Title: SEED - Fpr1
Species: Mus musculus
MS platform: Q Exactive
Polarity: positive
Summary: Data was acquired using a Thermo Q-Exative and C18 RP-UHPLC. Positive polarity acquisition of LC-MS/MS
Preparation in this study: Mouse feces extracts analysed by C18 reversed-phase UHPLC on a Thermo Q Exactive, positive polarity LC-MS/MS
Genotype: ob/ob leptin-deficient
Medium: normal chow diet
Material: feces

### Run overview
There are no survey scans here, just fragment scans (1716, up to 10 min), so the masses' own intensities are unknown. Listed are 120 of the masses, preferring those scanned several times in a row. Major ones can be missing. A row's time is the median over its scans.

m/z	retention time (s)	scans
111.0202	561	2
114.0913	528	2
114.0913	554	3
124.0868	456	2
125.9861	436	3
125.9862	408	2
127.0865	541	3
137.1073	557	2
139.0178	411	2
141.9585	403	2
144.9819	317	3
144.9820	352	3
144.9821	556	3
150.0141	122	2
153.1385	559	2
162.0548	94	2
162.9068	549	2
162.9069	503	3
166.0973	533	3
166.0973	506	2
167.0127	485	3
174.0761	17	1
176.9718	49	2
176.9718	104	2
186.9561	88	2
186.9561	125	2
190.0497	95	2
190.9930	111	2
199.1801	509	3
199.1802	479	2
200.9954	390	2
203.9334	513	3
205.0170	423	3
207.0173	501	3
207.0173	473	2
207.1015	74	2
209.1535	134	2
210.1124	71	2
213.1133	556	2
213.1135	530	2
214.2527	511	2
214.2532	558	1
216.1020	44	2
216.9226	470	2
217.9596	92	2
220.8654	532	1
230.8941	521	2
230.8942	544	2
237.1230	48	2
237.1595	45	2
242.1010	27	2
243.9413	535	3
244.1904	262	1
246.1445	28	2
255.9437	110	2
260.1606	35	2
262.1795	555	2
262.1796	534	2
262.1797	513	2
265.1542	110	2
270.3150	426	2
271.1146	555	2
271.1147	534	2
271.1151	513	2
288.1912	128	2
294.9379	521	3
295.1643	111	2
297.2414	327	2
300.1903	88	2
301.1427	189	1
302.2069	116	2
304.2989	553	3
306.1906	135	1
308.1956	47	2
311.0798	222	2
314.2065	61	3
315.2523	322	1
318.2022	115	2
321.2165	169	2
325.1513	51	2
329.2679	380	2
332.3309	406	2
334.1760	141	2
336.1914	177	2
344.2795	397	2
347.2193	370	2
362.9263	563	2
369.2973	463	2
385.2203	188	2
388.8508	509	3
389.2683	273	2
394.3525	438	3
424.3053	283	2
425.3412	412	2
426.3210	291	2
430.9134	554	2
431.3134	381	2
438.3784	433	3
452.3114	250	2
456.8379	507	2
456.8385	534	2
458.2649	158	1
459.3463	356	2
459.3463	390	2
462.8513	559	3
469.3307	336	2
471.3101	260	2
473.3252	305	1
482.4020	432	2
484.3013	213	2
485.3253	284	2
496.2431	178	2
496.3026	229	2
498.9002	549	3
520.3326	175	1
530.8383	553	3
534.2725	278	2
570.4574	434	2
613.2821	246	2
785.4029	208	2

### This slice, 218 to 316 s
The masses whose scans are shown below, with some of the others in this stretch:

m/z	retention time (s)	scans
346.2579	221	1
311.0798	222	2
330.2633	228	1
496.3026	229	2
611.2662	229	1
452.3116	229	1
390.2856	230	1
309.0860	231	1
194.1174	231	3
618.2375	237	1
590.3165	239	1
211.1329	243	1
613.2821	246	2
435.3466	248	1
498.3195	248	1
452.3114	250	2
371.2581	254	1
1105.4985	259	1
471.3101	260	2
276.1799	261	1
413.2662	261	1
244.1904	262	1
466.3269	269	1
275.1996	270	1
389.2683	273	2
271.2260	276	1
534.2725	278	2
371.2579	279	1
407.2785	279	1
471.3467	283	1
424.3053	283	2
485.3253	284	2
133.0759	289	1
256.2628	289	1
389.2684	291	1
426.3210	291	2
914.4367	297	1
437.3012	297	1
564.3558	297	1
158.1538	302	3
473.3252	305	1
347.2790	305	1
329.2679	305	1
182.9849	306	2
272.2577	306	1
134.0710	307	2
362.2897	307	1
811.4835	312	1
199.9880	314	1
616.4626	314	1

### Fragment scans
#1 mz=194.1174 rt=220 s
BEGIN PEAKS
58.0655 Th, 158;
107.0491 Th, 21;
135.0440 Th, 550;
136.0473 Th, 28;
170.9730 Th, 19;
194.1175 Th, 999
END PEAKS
Tentatively (4-carboxyphenyl)methyl-trimethylazanium, C[N+](C)(C)Cc1ccc(C(=O)O)cc1 (C11H16NO2, [M]+).
Structure candidates for C11H16NO2 [M]+, most likely first:
0.58 (4-carboxyphenyl)methyl-trimethylazanium, C[N+](C)(C)Cc1ccc(C(=O)O)cc1
0.06 (3-carboxyphenyl)methyl-trimethylazanium, C[N+](C)(C)Cc1cccc(C(=O)O)c1
0.36 other
Assigned peaks:
58.0655 = C3H8N+
135.0440 = C8H7O2+ (loss of C3H9N)
194.1175 = C11H16NO2+ (precursor)

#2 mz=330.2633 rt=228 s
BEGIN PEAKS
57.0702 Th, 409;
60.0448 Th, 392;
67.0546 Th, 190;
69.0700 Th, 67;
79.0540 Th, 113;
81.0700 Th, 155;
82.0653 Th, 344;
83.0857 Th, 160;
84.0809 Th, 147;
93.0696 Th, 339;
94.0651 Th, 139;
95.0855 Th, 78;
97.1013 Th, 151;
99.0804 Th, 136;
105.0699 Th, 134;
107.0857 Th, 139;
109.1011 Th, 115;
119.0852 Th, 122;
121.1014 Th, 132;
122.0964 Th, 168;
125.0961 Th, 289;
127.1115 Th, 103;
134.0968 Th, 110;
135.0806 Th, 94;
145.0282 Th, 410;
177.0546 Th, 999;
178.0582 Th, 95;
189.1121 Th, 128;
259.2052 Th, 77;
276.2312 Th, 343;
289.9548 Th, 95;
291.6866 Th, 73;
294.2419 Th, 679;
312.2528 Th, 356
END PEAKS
Likely formula C18H35NO4 ([M+H]+, ion C18H36NO4+).
Assigned peaks:
57.0702 = C4H9+
60.0448 = C2H6NO+
67.0546 = C5H7+
69.0700 = C5H9+
79.0540 = C6H7+
81.0700 = C6H9+
82.0653 = C5H8N+
83.0857 = C6H11+
84.0809 = C5H10N+
93.0696 = C7H9+
94.0651 = C6H8N+
95.0855 = C7H11+
97.1013 = C7H13+
99.0804 = C6H11O+
105.0699 = C8H9+
107.0857 = C8H11+
109.1011 = C8H13+
119.0852 = C9H11+
121.1014 = C9H13+
122.0964 = C8H12N+
125.0961 = C8H13O+
127.1115 = C8H15O+
134.0968 = C9H12N+
135.0806 = C9H11O+
189.1121 = C9H17O4+
259.2052 = C18H27O+
276.2312 = C18H30NO+ (loss of 3 H2O)
294.2419 = C18H32NO2+ (loss of 2 H2O)
312.2528 = C18H34NO3+ (loss of H2O)

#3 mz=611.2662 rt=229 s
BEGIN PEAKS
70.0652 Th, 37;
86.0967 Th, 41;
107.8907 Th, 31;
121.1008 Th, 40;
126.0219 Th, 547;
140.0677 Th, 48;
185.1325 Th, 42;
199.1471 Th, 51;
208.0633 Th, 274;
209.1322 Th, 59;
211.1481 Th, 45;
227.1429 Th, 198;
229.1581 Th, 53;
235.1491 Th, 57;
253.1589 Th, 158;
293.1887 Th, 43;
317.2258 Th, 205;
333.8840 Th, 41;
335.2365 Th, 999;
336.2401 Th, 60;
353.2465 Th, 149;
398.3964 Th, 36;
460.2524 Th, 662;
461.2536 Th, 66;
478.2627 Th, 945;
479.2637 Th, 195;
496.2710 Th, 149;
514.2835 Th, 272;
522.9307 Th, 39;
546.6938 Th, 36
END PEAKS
Likely formula C26H43NO10S2 ([M+NH4]+, ion C26H47N2O10S2+).
Assigned peaks:
86.0967 = C5H12N+
126.0219 = C2H8NO3S+
185.1325 = C14H17+
208.0633 = C7H14NO4S+
211.1481 = C16H19+
227.1429 = C16H19O+
229.1581 = C16H21O+
235.1491 = C18H19+
460.2524 = C22H38NO9+
478.2627 = C22H40NO10+
514.2835 = C26H44NO7S+ (loss of H3NO3S)

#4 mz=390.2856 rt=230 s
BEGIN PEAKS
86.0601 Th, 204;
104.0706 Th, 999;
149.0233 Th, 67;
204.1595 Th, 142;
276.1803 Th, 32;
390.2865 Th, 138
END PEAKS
Tentative formulas, best first: C20H40NO6+, score 0.65. Under C20H40NO6+: fragments: 204.1595 C10H22NO3+, 149.0233 C8H5O3+, 104.0706 C4H10NO2+, 86.0601 C4H8NO+.

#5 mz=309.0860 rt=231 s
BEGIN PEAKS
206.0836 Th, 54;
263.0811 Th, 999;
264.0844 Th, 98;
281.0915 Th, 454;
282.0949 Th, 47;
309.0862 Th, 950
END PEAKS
[M+H]+ of C17H12N2O4, probably Flazin, O=C(O)c1cc2c([nH]c3ccccc32)c(-c2ccc(CO)o2)n1.
Structure candidates for C17H12N2O4 [M+H]+, most likely first:
0.75 Flazin, O=C(O)c1cc2c([nH]c3ccccc32)c(-c2ccc(CO)o2)n1
0.25 other
Assigned peaks:
263.0811 = C16H11N2O2+ (loss of CH2O2)
281.0915 = C16H13N2O3+ (loss of CO)
309.0862 = C17H13N2O4+ (precursor)

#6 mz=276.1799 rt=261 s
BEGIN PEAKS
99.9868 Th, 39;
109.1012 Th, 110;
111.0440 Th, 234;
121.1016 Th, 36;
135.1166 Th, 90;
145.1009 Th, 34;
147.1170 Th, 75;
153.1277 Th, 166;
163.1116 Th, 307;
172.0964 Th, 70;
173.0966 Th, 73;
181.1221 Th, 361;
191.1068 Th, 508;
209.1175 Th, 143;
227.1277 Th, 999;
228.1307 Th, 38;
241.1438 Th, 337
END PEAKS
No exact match. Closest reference: 4-Oxododecanedioic acid, O=C(O)CCCCCCCC(=O)CCC(=O)O ([M+NH4]+ 262.1649), shifted by +14.0157 (+CH2). Formula C13H22O5, [M+NH4]+. The formula is firmer than the structure.
Assigned peaks:
109.1012 = C8H13+
111.0440 = C6H7O2+
121.1016 = C9H13+
135.1166 = C10H15+
145.1009 = C11H13+
147.1170 = C11H15+
153.1277 = C10H17O+
163.1116 = C11H15O+
173.0966 = C12H13O+
181.1221 = C11H17O2+
191.1068 = C12H15O2+
209.1175 = C12H17O3+
227.1277 = C12H19O4+
241.1438 = C13H21O4+ (loss of H2O + NH3)

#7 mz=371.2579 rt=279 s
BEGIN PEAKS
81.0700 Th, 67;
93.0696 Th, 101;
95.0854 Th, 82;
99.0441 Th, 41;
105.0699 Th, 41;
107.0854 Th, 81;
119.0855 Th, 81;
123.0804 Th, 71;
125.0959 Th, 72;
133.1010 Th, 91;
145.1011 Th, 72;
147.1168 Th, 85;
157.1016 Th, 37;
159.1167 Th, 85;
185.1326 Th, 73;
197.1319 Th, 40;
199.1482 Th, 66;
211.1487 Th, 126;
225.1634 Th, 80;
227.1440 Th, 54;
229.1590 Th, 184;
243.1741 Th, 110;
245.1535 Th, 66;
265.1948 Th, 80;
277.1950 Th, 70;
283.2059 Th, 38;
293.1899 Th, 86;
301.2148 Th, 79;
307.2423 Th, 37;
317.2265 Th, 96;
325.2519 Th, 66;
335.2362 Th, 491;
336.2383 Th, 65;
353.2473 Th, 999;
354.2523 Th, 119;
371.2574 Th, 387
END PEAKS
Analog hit: Dehydrocholic acid | CC(CCC(=O)O)C1CCC2C3C(=O)CC4CC(=O)CCC4(C)C3CC(=O)C12C | [M+H-H2O]+ | delta -13.9793 | +H2 -O. That gives C24H35O3+. Treat the relationship as a lead only.
Assigned peaks:
93.0696 = C7H9+
95.0854 = C7H11+
99.0441 = C5H7O2+
105.0699 = C8H9+
107.0854 = C8H11+
119.0855 = C9H11+
145.1011 = C11H13+
147.1168 = C11H15+
157.1016 = C12H13+
159.1167 = C12H15+
185.1326 = C14H17+
197.1319 = C15H17+
199.1482 = C15H19+
211.1487 = C16H19+
225.1634 = C17H21+
227.1440 = C16H19O+
229.1590 = C16H21O+
243.1741 = C17H23O+
245.1535 = C16H21O2+
277.1950 = C21H25+
283.2059 = C20H27O+ (loss of C4H8O2)
307.2423 = C23H31+ (loss of CH2O2 + H2O)
317.2265 = C24H29+ (loss of 3 H2O)
325.2519 = C23H33O+ (loss of CH2O2)
335.2362 = C24H31O+ (loss of 2 H2O)
353.2473 = C24H33O2+ (loss of H2O)
371.2574 = C24H35O3+ (precursor)

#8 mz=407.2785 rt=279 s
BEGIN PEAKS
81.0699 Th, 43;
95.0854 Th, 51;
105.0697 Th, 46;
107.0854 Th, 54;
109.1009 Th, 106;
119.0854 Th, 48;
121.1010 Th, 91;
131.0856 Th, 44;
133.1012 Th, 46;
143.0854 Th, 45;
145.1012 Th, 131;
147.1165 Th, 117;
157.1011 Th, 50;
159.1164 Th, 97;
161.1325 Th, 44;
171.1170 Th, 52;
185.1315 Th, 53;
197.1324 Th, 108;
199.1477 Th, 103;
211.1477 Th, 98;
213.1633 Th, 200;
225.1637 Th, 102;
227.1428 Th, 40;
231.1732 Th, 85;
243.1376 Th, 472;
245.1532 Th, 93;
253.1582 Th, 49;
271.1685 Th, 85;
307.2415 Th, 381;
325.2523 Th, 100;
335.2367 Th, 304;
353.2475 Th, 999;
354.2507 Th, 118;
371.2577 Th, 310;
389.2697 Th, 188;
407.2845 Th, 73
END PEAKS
Neutral formula C24H38O5 ([M+H]+); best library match 3-alpha-7-beta-12-keto, SMILES CC(CCC(=O)O)C1CCC2C3C(O)CC4CC(O)CCC4(C)C3CC(=O)C12C.
Assigned peaks:
81.0699 = C6H9+
95.0854 = C7H11+
105.0697 = C8H9+
107.0854 = C8H11+
109.1009 = C8H13+
119.0854 = C9H11+
121.1010 = C9H13+
131.0856 = C10H11+
133.1012 = C10H13+
143.0854 = C11H11+
145.1012 = C11H13+
147.1165 = C11H15+
157.1011 = C12H13+
159.1164 = C12H15+
161.1325 = C12H17+
171.1170 = C13H15+
185.1315 = C14H17+
197.1324 = C15H17+
199.1477 = C15H19+
211.1477 = C16H19+
213.1633 = C16H21+
245.1532 = C16H21O2+
307.2415 = C23H31+
325.2523 = C23H33O+
335.2367 = C24H31O+
353.2475 = C24H33O2+ (loss of 3 H2O)
371.2577 = C24H35O3+ (loss of 2 H2O)
389.2697 = C24H37O4+ (loss of H2O)

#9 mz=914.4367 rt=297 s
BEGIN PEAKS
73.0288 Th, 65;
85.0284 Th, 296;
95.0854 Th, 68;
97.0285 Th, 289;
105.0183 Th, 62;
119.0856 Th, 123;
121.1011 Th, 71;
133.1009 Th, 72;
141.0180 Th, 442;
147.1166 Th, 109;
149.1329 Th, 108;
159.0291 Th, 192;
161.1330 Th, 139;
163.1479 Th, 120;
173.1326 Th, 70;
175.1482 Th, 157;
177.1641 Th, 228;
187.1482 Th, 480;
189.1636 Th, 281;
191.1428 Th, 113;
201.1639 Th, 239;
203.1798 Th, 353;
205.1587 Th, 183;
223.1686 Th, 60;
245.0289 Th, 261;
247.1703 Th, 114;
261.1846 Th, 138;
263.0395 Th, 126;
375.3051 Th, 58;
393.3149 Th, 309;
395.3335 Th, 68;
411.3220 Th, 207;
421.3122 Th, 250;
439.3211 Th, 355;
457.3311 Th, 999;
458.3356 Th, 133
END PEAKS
Likely formula C44H64O19 ([M+NH4]+, ion C44H68NO19+).
Assigned peaks:
73.0288 = C3H5O2+
85.0284 = C4H5O2+
95.0854 = C7H11+
97.0285 = C5H5O2+
105.0183 = C3H5O4+
119.0856 = C9H11+
121.1011 = C9H13+
133.1009 = C10H13+
141.0180 = C6H5O4+
147.1166 = C11H15+
149.1329 = C11H17+
159.0291 = C6H7O5+
161.1330 = C12H17+
163.1479 = C12H19+
173.1326 = C13H17+
175.1482 = C13H19+
177.1641 = C13H21+
187.1482 = C14H19+
189.1636 = C14H21+
191.1428 = C13H19O+
201.1639 = C15H21+
203.1798 = C15H23+
205.1587 = C14H21O+
223.1686 = C14H23O2+
245.0289 = C9H9O8+
247.1703 = C16H23O2+
261.1846 = C17H25O2+
263.0395 = C9H11O9+
375.3051 = C28H39+
393.3149 = C28H41O+
439.3211 = C29H43O3+
457.3311 = C29H45O4+

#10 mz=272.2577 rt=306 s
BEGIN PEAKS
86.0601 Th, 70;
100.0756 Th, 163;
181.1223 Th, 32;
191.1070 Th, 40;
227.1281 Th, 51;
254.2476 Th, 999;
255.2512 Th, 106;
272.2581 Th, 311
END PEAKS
Likely formula C16H33NO2 ([M+H]+, ion C16H34NO2+).
Structure candidates for C16H33NO2 [M+H]+, most likely first:
0.11 CCCCCCCCCCCCN1CCOC(O)C1 (in silico)
0.89 other
Assigned peaks:
86.0601 = C4H8NO+
100.0756 = C5H10NO+
254.2476 = C16H32NO+ (loss of H2O)
272.2581 = C16H34NO2+ (precursor)

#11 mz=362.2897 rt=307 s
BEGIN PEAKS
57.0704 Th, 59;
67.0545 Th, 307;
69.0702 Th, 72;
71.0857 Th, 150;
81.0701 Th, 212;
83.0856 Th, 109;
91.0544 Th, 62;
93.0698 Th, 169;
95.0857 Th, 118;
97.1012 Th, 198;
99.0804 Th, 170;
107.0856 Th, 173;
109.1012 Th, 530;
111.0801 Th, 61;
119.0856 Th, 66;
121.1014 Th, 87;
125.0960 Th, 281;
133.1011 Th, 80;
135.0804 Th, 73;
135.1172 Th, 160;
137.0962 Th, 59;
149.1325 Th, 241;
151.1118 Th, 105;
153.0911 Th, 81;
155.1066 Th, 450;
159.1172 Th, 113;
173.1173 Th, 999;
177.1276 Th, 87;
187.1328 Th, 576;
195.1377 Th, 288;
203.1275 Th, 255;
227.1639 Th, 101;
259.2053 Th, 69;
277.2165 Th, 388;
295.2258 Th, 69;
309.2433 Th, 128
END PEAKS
Likely formula C19H36O5 ([M+NH4]+, ion C19H40NO5+).
Assigned peaks:
57.0704 = C4H9+
67.0545 = C5H7+
69.0702 = C5H9+
71.0857 = C5H11+
81.0701 = C6H9+
83.0856 = C6H11+
91.0544 = C7H7+
93.0698 = C7H9+
95.0857 = C7H11+
97.1012 = C7H13+
99.0804 = C6H11O+
107.0856 = C8H11+
109.1012 = C8H13+
111.0801 = C7H11O+
119.0856 = C9H11+
121.1014 = C9H13+
125.0960 = C8H13O+
133.1011 = C10H13+
135.0804 = C9H11O+
135.1172 = C10H15+
137.0962 = C9H13O+
149.1325 = C11H17+
151.1118 = C10H15O+
153.0911 = C9H13O2+
155.1066 = C9H15O2+
159.1172 = C12H15+
173.1173 = C9H17O3+
177.1276 = C12H17O+
187.1328 = C10H19O3+
195.1377 = C12H19O2+
203.1275 = C10H19O4+
259.2053 = C18H27O+
277.2165 = C18H29O2+
295.2258 = C18H31O3+
309.2433 = C19H33O3+ (loss of 2 H2O + NH3)

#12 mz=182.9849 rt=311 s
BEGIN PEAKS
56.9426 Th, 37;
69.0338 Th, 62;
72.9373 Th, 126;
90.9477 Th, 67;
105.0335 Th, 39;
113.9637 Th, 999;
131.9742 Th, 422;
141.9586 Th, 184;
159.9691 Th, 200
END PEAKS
Likely inorganic or metal-containing ion.

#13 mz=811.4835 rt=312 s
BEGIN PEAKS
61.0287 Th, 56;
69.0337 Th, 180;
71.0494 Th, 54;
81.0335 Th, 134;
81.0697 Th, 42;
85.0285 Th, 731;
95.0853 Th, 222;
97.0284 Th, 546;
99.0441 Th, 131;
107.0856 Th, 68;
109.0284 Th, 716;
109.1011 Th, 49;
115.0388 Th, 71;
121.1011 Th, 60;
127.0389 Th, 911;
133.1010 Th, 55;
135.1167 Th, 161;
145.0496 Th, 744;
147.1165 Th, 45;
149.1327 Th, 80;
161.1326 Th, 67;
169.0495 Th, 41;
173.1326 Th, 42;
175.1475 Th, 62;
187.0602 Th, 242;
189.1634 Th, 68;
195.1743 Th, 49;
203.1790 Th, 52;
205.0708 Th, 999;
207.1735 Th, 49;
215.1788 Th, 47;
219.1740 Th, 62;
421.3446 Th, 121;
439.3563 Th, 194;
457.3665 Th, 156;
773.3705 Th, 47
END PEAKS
Likely formula C43H70O14 ([M+H]+, ion C43H71O14+).
Assigned peaks:
61.0287 = C2H5O2+
69.0337 = C4H5O+
71.0494 = C4H7O+
81.0335 = C5H5O+
81.0697 = C6H9+
85.0285 = C4H5O2+
95.0853 = C7H11+
97.0284 = C5H5O2+
99.0441 = C5H7O2+
107.0856 = C8H11+
109.0284 = C6H5O2+
109.1011 = C8H13+
115.0388 = C5H7O3+
121.1011 = C9H13+
127.0389 = C6H7O3+
133.1010 = C10H13+
135.1167 = C10H15+
145.0496 = C6H9O4+
147.1165 = C11H15+
149.1327 = C11H17+
161.1326 = C12H17+
169.0495 = C8H9O4+
173.1326 = C13H17+
175.1475 = C13H19+
187.0602 = C8H11O5+
189.1634 = C14H21+
195.1743 = C13H23O+
203.1790 = C15H23+
205.0708 = C8H13O6+
207.1735 = C14H23O+
215.1788 = C16H23+
219.1740 = C15H23O+
421.3446 = C30H45O+
439.3563 = C30H47O2+
457.3665 = C30H49O3+

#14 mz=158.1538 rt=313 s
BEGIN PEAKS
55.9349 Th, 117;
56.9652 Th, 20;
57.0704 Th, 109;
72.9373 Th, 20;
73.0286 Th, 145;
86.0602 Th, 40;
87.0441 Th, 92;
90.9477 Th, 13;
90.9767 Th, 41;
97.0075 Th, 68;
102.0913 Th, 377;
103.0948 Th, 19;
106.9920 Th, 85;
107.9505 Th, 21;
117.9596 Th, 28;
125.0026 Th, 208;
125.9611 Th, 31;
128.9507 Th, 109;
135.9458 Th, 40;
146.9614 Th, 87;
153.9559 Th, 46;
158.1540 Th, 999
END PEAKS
Likely formula C9H19NO ([M+H]+, ion C9H20NO+).

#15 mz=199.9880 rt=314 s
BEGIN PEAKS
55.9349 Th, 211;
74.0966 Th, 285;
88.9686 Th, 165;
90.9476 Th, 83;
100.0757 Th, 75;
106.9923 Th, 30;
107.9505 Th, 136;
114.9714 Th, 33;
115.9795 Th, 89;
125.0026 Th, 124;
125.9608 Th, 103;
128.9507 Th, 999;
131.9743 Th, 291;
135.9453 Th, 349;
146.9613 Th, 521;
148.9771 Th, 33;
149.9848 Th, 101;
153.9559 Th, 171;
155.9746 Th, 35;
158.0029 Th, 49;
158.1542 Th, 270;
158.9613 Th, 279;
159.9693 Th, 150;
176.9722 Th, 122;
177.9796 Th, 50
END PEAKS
Likely inorganic or metal-containing ion.

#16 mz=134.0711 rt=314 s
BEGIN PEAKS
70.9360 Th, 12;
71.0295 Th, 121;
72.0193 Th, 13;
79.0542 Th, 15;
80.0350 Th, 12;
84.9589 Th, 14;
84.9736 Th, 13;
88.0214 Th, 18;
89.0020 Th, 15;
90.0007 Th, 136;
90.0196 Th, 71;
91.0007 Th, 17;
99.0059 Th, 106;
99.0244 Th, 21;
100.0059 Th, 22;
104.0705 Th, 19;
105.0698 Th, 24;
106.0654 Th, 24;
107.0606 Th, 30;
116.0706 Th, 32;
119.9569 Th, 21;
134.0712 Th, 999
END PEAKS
Precursor loses HCN to 107.0606. By mass alone: 107.0606 C6H7N2+, 106.0654 C7H8N+, 105.0698 C8H9+, 79.0542 C6H7+.

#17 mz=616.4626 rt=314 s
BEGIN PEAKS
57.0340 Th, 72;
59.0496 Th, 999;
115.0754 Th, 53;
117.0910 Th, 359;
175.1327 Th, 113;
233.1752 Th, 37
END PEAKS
[M+NH4]+ of C30H62O11, probably PPG (10), CC(O)COC(C)COC(C)COC(C)COC(C)COC(C)COC(C)COC(C)COC(C)COC(C)CO. Class: Organooxygen compounds.
Structure candidates for C30H62O11 [M+NH4]+, most likely first:
0.81 PPG (10), CC(O)COC(C)COC(C)COC(C)COC(C)COC(C)COC(C)COC(C)COC(C)COC(C)CO
0.06 CC(O)COC(C)COC(C)COC(C)COC(C)COCC(C)OCC(C)OCC(C)OCC(C)OCC(C)O
0.13 other
Assigned peaks:
57.0340 = C3H5O+
59.0496 = C3H7O+
115.0754 = C6H11O2+
117.0910 = C6H13O2+
175.1327 = C9H19O3+

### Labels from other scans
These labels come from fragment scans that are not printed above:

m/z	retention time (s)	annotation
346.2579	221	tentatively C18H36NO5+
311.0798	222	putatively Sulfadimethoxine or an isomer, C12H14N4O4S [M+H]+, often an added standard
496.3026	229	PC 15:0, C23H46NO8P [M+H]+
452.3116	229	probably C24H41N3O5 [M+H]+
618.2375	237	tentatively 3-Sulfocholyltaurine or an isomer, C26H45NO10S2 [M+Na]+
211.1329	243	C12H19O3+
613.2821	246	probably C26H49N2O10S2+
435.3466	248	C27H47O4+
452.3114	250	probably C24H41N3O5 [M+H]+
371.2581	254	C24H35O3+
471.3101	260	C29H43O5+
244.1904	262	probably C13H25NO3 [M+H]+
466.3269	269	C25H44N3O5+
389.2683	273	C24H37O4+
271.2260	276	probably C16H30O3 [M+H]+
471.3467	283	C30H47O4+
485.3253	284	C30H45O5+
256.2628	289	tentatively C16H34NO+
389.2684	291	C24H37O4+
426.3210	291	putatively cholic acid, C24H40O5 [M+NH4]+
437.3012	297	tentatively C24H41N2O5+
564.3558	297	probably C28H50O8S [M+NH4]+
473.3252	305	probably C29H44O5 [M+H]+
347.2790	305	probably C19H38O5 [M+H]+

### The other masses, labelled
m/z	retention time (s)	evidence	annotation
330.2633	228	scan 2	probably C18H35NO4 [M+H]+
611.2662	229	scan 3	probably C26H43NO10S2 [M+NH4]+
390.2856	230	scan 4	no label
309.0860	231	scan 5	likely Flazin, C17H12N2O4 [M+H]+
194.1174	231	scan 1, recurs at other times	tentatively (4-carboxyphenyl)methyl-trimethylazanium, C11H16NO2 [M]+, usually a lab contaminant (perhaps background, or a peak's tail)
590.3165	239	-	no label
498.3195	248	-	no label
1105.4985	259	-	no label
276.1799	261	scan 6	probably C13H22O5 [M+NH4]+
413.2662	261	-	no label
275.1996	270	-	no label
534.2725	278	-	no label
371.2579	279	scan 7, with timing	probably [M+H-2H2O]+ of the molecule that gives 407.2785 (putatively 3-alpha-7-beta-12-keto)
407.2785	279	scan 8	putatively 3-alpha-7-beta-12-keto, C24H38O5 [M+H]+
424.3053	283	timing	probably [M+NH4]+ of the molecule that gives 407.2785 (putatively 3-alpha-7-beta-12-keto)
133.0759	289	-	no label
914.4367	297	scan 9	probably C44H64O19 [M+NH4]+
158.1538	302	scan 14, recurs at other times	probably C9H19NO [M+H]+ (perhaps background, or a peak's tail)
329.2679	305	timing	probably [M+H-H2O]+ of the molecule that gives 347.2790 (C19H38O5)
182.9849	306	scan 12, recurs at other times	probably an inorganic or metal-containing ion (perhaps background, or a peak's tail)
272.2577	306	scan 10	probably C16H33NO2 [M+H]+
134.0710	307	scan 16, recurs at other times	no label (perhaps background, or a peak's tail)
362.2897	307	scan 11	probably C19H36O5 [M+NH4]+
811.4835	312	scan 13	probably C43H70O14 [M+H]+
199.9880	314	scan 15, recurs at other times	probably an inorganic or metal-containing ion (perhaps background, or a peak's tail)
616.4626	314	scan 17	likely PPG (10), C30H62O11 [M+NH4]+, usually a lab contaminant

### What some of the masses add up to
- At 279 s, 3 masses probably come from one molecule, putatively 3-alpha-7-beta-12-keto (C24H38O5): 407.2785 [M+H]+, 424.3053 [M+NH4]+ and 371.2579 [M+H-2H2O]+.
- At 305 s, 2 masses probably come from one molecule, C19H38O5: 347.2790 [M+H]+ and 329.2679 [M+H-H2O]+.